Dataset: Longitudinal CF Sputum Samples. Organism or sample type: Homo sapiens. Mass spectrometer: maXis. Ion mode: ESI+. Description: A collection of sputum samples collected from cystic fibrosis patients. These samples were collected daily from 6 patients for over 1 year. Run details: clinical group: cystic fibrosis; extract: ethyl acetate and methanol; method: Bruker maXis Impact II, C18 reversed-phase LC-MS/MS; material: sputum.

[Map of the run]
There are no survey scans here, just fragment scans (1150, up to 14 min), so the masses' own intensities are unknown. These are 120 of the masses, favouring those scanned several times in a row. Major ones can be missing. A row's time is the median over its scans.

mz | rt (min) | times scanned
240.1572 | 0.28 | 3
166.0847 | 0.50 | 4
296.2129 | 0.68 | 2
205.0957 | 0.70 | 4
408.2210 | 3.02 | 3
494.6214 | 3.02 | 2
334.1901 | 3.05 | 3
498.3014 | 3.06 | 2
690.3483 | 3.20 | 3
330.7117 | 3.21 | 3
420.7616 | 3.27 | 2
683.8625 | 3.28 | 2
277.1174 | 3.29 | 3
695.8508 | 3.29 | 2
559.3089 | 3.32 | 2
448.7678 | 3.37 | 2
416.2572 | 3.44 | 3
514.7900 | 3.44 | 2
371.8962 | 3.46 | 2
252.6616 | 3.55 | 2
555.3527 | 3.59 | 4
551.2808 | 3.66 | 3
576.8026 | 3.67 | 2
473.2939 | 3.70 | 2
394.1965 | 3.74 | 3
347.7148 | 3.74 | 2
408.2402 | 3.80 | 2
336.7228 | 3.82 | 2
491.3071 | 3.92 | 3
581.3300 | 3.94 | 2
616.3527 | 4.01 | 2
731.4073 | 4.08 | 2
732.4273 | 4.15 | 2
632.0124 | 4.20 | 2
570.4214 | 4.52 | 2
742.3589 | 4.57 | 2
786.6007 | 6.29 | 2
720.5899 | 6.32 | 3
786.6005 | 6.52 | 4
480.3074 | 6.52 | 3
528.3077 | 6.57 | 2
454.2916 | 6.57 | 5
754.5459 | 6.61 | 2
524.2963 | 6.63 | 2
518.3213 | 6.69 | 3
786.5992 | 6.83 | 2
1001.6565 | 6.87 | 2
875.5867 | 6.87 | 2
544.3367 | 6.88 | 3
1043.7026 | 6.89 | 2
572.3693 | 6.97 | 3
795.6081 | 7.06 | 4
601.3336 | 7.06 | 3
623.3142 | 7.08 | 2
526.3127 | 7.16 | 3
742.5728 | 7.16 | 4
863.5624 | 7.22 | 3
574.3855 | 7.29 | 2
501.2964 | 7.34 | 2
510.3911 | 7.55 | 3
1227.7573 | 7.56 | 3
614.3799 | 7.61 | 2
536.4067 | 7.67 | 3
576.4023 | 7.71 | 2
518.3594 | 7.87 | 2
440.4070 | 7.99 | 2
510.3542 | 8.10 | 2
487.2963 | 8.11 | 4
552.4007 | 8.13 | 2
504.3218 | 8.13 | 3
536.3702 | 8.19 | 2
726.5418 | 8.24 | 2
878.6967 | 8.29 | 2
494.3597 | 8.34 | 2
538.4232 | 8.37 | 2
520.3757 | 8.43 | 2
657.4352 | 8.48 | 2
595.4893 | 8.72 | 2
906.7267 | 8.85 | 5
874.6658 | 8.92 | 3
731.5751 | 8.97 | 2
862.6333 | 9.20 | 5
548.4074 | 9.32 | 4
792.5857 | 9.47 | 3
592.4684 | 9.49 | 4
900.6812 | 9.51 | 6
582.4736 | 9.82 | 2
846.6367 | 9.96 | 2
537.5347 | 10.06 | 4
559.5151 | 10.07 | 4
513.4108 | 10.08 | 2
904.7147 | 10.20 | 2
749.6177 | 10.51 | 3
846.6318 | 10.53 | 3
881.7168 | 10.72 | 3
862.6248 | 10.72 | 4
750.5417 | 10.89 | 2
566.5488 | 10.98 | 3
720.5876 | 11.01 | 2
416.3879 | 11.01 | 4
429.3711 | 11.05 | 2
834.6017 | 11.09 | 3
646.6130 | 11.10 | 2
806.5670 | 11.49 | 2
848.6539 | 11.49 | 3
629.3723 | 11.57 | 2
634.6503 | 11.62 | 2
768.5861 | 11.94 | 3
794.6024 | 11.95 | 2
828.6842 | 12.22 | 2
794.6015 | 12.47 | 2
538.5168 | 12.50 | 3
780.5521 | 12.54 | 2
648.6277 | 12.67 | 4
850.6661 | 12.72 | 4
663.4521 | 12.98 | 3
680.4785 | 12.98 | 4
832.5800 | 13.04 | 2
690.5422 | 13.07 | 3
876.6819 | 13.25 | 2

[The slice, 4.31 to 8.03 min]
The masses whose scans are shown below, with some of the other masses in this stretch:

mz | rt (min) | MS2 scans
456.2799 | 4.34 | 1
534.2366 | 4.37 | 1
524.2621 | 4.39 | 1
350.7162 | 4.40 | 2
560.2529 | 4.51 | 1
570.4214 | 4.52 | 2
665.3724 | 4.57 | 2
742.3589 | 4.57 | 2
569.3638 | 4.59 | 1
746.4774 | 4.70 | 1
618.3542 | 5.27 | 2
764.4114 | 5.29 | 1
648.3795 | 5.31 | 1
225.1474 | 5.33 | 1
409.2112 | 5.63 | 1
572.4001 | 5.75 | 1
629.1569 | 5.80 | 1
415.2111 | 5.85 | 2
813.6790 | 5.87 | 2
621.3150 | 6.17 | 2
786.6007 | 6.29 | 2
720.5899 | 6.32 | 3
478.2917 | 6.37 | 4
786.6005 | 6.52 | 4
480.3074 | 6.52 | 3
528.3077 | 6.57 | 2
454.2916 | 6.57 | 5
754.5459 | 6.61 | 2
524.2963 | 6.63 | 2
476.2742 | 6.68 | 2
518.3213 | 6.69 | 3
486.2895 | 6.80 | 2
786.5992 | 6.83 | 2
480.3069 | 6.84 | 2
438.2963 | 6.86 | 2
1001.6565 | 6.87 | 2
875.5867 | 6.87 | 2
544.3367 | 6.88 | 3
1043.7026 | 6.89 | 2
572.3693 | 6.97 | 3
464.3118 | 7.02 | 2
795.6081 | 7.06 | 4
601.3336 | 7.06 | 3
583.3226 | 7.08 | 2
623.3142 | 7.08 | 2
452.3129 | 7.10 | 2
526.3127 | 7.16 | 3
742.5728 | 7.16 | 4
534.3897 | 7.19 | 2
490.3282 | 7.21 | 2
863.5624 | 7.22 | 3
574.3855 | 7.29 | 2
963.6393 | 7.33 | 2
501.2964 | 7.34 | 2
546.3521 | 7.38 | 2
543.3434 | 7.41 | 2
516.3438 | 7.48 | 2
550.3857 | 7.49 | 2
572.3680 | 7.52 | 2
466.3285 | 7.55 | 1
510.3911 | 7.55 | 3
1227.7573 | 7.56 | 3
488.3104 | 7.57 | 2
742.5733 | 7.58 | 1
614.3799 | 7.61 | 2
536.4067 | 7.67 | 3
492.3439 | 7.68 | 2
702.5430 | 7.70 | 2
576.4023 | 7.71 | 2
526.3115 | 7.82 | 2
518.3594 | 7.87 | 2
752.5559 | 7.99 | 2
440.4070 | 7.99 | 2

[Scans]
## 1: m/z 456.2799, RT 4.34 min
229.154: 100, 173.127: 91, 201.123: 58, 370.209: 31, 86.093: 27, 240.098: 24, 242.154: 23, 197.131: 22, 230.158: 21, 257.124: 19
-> Unassigned.

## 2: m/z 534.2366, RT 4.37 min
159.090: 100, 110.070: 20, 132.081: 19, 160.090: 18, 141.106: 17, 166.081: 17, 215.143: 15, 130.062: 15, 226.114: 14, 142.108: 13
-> C28H32N5O6+; most likely C28H31N5O6 as [M+H]+. No structure assigned. A better scan would help confirm this.
Possible structures for C28H31N5O6 [M+H]+ (probability): CC(NC(=O)C1CCC(=O)N1)C(=O)NC(Cc1c[nH]c2ccccc12)C(=O)NC(Cc1ccccc1)C(=O)O (in silico), p=0.12; something else, p=0.88
Fragment ions: 110.070 C5H8N3+; 132.081 C9H10N+; 142.108 C5H12N5+; 159.090 C10H11N2+; 166.081 C4H12N3O4+; 215.143 C15H19O+

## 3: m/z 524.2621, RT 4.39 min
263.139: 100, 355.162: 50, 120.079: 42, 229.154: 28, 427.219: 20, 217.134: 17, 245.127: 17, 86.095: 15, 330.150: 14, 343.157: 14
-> Best ion formula, uncertain: C30H38NO7+. A better scan would help confirm this.
Possible structures for C30H37NO7 [M+H]+ (probability): Curtachalasin G, C=C1C(O)C2=CC3CC(C)C(O)(C(C)=O)C(O)C3C(OC(C)=O)C23C(=O)NC(Cc2ccccc2)C3C1C, p=0.24; something else, p=0.76
Fragment ions: 86.095 C5H12N+; 120.079 C8H10N+; 263.139 C19H19O+; 330.150 C15H24NO7+

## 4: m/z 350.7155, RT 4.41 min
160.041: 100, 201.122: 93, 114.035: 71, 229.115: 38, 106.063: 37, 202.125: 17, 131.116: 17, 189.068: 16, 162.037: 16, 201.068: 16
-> Unassigned.

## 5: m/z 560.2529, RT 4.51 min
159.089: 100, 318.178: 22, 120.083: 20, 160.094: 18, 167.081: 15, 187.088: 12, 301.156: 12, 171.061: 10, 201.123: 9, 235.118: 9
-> Best ion formula, uncertain: C27H38N5O6S+. A better scan would help confirm this.
Fragment ions: 120.083 C5H14NS+; 159.089 C10H11N2+; 167.081 C8H11N2O2+; 171.061 C3H11N2O6+; 187.088 C8H15N2OS+; 201.123 C9H17N2O3+; 318.178 C17H24N3O3+

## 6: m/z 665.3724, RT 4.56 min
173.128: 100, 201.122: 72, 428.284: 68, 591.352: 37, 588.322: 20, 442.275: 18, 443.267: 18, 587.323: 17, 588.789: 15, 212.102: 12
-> Precursor loses C6H6 to 587.323.

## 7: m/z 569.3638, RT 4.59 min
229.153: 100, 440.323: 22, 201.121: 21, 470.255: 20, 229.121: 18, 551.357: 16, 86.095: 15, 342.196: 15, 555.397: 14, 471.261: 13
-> Best ion formula, uncertain: C27H49N6O7+.
Fragment ions: 86.095 C5H12N+; 229.121 C15H17O2+; 229.153 C11H21N2O3+; 342.196 C11H28N5O7+; 470.255 C21H36N5O7+

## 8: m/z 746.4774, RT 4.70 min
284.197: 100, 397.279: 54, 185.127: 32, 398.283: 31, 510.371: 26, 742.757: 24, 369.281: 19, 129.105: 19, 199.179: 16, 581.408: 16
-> Best ion formula, uncertain: C38H64N7O8+.
Possible structures for C38H63N7O8 [M+H]+ (probability): CCC(C)C(NC(=O)C(CC(C)C)NC(=O)C(NC(=O)C(CC(C)C)NC(=O)C(C)N)C(C)C)C(=O)NC(C)C(=O)NC(Cc1ccccc1)C(=O)O, p=0.14; something else, p=0.86
Fragment ions: 185.127 C9H17N2O2+; 199.179 C11H23N2O+

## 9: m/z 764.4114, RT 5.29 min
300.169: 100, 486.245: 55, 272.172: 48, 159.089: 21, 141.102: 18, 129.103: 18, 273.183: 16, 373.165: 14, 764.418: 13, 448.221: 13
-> Best ion formula, uncertain: C43H54N7O6+.
Possible structures for C43H53N7O6 [M+H]+ (probability): CC(C)CC(NC(=O)C(CC(C)C)NC(=O)C(Cc1c[nH]c2ccccc12)NC(=O)C(Cc1ccccc1)NC(=O)C(N)Cc1c[nH]c2ccccc12)C(=O)O, p=0.11; CCC(C)C(NC(=O)C(N)Cc1c[nH]c2ccccc12)C(=O)NC(Cc1c[nH]c2ccccc12)C(=O)NC(CC(C)C)C(=O)NC(Cc1ccccc1)C(=O)O (in silico), p=0.11; CCC(C)C(NC(=O)C(N)Cc1ccccc1)C(=O)NC(CC(C)C)C(=O)NC(Cc1c[nH]c2ccccc12)C(=O)NC(Cc1c[nH]c2ccccc12)C(=O)O (in silico), p=0.03; something else, p=0.75
Fragment ions: 141.102 C7H13N2O+; 273.183 C18H25O2+; 300.169 C17H22N3O2+

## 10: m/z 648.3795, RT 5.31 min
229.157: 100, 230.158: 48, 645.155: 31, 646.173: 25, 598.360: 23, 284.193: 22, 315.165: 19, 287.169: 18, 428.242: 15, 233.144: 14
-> Unknown.

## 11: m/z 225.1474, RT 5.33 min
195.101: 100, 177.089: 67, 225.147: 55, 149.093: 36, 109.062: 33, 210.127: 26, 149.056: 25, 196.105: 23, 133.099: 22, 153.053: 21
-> Best ion formula, uncertain: C13H21O3+.

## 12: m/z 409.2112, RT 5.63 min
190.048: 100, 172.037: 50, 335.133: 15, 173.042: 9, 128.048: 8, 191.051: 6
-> Best ion formula, uncertain: C24H29N2O4+. A better scan would help confirm this.
Fragment ions: 128.048 C9H6N+; 172.037 C10H6NO2+; 190.048 C10H8NO3+

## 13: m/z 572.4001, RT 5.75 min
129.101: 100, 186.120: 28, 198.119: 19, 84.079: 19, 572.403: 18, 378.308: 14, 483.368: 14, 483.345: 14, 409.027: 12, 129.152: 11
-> Best ion formula, uncertain: C28H54N5O7+. A better scan would help confirm this.
Fragment ions: 84.079 C5H10N+; 129.101 C6H13N2O+; 378.308 C22H40N3O2+; 483.368 C22H51N4O7+; 572.403 C28H54N5O7+ precursor

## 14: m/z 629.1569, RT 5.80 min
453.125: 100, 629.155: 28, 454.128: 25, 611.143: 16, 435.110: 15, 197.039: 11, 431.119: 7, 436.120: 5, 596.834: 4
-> Precursor loses H2O to 611.143, C6H8O6 to 453.125.

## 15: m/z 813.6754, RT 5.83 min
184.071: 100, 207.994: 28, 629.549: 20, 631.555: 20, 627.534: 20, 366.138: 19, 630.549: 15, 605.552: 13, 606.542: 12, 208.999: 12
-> Likely the lipid SM 42:2;O2 (C47H93N2O6P, [M+H]+). A better scan would help confirm this.

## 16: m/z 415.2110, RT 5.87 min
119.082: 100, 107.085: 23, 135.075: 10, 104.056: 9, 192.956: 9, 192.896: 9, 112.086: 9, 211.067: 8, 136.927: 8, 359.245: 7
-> Best ion formula, uncertain: C22H32NaO6+.
Fragment ions: 107.085 C8H11+

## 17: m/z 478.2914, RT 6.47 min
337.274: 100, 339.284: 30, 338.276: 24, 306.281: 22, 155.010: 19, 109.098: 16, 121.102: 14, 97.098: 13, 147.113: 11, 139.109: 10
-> Composition C23H45NO7P+; not identified further. Likely class: Glycerophospholipids.
Fragment ions: 155.010 C3H8O5P+; 337.274 C21H37O3+; 339.284 C21H39O3+

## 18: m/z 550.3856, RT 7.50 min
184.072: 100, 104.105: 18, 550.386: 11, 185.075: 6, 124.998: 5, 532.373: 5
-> Level 3: LPC 20:1 | C28H56NO7P | [M+H]+. The chain is known only by its carbons and double bonds.
Fragment ions: 104.105 C5H14NO+; 124.998 C2H6O4P+; 532.373 C28H55NO6P+; 550.386 C28H57NO7P+ precursor

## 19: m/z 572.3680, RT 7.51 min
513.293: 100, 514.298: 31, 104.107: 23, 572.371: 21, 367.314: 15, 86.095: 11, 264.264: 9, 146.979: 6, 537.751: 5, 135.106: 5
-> Comes out with scan 18, and the two masses fit one molecule, C28H56NO7P, as [M+H]+ there and [M+Na]+ here. So this ion is probably C28H56NNaO7P+.
Fragment ions: 86.095 C5H12N+; 104.107 C5H14NO+; 367.314 C21H44NaO3+; 513.293 C25H47NaO7P+

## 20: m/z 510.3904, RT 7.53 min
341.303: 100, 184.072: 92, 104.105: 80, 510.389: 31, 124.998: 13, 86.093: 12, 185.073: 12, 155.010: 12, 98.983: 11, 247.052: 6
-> C26H57NO6P+; most likely C26H56NO6P as [M+H]+. No structure assigned. Likely class: Glycerophospholipids.
Fragment ions: 98.983 H4O4P+; 104.105 C5H14NO+; 124.998 C2H6O4P+; 341.303 C21H41O3+; 510.389 C26H57NO6P+ precursor

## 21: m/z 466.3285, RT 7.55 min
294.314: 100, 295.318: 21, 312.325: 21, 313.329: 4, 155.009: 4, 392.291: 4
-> Composition C23H49NO6P+; not identified further. Likely class: Glycerophospholipids.
Fragment ions: 155.009 C3H8O5P+; 294.314 C20H40N+; 312.325 C20H42NO+; 392.291 C20H43NO4P+

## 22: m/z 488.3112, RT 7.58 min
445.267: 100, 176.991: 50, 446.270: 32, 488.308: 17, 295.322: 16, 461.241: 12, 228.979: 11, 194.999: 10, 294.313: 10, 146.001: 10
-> Likely the lipid LPE O-18:1 (C23H48NO6P, [M+Na]+).
Fragment ions: 176.991 C3H7NaO5P+; 294.313 C20H40N+; 445.267 C21H43NaO6P+; 488.308 C23H48NNaO6P+ precursor

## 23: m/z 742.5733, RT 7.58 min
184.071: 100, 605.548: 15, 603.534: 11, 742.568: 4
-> Lipid: PC O-34:3 (C42H80NO7P, [M+H]+).
Fragment ions: 603.534 C39H71O4+; 605.548 C39H73O4+; 742.568 C42H81NO7P+ precursor

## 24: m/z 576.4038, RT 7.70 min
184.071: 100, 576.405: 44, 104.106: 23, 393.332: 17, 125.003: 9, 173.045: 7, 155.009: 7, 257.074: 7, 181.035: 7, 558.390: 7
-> Lipid: LPC 22:2 (C30H58NO7P, [M+H]+).
Fragment ions: 104.106 C5H14NO+; 155.009 C3H8O5P+; 393.332 C25H45O3+; 558.390 C30H57NO6P+

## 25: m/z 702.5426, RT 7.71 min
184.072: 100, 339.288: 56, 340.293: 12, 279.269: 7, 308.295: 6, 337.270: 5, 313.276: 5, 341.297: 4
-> Composition C39H77NO7P+; not identified further. Likely class: Glycerophospholipids.
Fragment ions: 308.295 C20H38NO+; 337.270 C21H37O3+; 339.288 C21H39O3+

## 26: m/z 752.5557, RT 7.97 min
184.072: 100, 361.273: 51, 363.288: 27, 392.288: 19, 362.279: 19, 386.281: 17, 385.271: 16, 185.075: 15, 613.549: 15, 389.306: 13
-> Composition C43H79NO7P+; not identified further. Likely class: Glycerophospholipids.
Fragment ions: 361.273 C23H37O3+; 363.288 C23H39O3+; 392.288 C20H43NO4P+; 613.549 C41H73O3+

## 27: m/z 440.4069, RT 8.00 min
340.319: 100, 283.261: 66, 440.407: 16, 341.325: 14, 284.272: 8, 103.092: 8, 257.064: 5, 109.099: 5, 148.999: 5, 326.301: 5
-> C27H54NO3+; most likely C27H53NO3 as [M+H]+. No structure assigned. Likely class: Fatty Acyls.
Possible structures for C27H53NO3 [M+H]+ (probability): CCCCCCCCCCCCCCCC(=O)OCCN1C(C)(C)CC(O)CC1(C)C (in silico), p=0.21; something else, p=0.79
Fragment ions: 109.099 C8H13+; 283.261 C18H35O2+; 326.301 C20H40NO2+; 340.319 C21H42NO2+; 440.407 C27H54NO3+ precursor

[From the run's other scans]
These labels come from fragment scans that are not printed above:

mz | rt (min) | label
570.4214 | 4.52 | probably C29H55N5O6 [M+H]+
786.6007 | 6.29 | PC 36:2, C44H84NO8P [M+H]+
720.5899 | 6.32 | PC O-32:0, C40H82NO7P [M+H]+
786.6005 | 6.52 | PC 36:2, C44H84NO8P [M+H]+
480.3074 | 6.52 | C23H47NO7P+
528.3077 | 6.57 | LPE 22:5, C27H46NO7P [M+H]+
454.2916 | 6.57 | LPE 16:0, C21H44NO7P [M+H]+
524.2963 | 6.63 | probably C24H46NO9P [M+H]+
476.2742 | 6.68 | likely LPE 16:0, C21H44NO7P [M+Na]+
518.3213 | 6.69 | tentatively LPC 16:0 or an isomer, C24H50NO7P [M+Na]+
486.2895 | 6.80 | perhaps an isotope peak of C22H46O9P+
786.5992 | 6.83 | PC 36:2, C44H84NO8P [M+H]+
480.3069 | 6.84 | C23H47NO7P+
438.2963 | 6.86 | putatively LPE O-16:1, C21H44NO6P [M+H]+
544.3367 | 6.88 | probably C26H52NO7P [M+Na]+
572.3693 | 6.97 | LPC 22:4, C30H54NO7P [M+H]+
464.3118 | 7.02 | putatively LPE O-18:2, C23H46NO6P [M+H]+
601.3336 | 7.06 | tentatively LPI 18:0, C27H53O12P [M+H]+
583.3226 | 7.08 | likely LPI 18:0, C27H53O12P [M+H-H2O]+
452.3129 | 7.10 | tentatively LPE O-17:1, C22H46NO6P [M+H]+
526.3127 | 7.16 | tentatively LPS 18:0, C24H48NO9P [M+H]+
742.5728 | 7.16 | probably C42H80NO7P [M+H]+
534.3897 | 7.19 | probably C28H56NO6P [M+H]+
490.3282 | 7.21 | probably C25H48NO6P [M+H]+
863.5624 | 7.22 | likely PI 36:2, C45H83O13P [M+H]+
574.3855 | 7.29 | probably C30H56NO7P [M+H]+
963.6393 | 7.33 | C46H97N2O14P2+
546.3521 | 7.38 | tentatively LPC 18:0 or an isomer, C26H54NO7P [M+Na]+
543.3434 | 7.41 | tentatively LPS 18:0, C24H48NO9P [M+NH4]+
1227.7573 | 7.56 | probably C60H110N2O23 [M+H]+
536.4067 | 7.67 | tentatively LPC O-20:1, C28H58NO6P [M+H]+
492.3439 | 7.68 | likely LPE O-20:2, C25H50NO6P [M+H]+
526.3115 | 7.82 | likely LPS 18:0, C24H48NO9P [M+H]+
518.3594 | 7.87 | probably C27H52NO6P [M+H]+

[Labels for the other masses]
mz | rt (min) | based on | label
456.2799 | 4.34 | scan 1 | not assigned
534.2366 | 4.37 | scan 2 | probably C28H31N5O6 [M+H]+
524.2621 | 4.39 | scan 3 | tentatively C30H38NO7+
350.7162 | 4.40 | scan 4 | not assigned
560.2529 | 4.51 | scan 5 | tentatively C27H38N5O6S+
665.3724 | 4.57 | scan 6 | not assigned
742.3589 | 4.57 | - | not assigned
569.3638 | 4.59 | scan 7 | tentatively C27H49N6O7+
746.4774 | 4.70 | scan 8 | tentatively C38H64N7O8+
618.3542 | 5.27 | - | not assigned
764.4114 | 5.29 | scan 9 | tentatively C43H54N7O6+
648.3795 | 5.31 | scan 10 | not assigned
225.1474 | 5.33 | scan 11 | tentatively C13H21O3+
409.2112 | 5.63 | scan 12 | tentatively C24H29N2O4+
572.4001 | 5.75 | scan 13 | tentatively C28H54N5O7+
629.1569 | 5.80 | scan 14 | not assigned
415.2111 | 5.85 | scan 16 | tentatively C22H32NaO6+
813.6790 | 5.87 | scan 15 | likely SM 42:2;O2, C47H93N2O6P [M+H]+
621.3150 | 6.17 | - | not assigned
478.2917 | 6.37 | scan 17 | C23H45NO7P+
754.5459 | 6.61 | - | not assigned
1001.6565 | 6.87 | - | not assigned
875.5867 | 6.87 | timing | probably [2M+H]+ of the molecule that gives 438.2963 (putatively LPE O-16:1)
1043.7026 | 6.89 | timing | probably [2M+H]+ of the molecule that gives 544.3367 (C26H52NO7P)
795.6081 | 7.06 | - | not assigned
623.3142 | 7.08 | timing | probably [M+Na]+ of the molecule that gives 601.3336 (tentatively LPI 18:0)
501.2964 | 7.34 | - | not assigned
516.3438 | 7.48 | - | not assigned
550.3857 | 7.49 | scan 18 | LPC 20:1, C28H56NO7P [M+H]+
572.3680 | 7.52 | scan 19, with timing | probably [M+Na]+ of the molecule that gives 550.3857 (LPC 20:1)
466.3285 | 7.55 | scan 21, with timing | probably [M+H]+ of the molecule that gives 488.3104 (likely LPE O-18:1)
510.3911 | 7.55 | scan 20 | probably C26H56NO6P [M+H]+
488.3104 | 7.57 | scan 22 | likely LPE O-18:1, C23H48NO6P [M+Na]+
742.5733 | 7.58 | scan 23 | PC O-34:3, C42H80NO7P [M+H]+
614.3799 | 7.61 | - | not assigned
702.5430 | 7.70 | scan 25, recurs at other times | C39H77NO7P+ (perhaps background, or a peak's tail)
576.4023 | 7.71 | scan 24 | LPC 22:2, C30H58NO7P [M+H]+
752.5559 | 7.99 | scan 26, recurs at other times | C43H79NO7P+ (perhaps background, or a peak's tail)
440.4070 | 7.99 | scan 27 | probably C27H53NO3 [M+H]+

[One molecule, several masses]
- At 6.86 min, 2 masses probably come from one molecule, putatively LPE O-16:1 (C21H44NO6P): 438.2963 [M+H]+ and 875.5867 [2M+H]+.
- At 6.88 min, 2 masses probably come from one molecule, C26H52NO7P: 544.3367 [M+Na]+ and 1043.7026 [2M+H]+.
- At 7.06 min, 2 masses probably come from one molecule, tentatively LPI 18:0 (C27H53O12P): 601.3336 [M+H]+ and 623.3142 [M+Na]+.
- At 7.49 min, 2 masses probably come from one molecule, LPC 20:1 (C28H56NO7P): 550.3857 [M+H]+ and 572.3680 [M+Na]+.
- At 7.57 min, 2 masses probably come from one molecule, likely LPE O-18:1 (C23H48NO6P): 488.3104 [M+Na]+ and 466.3285 [M+H]+.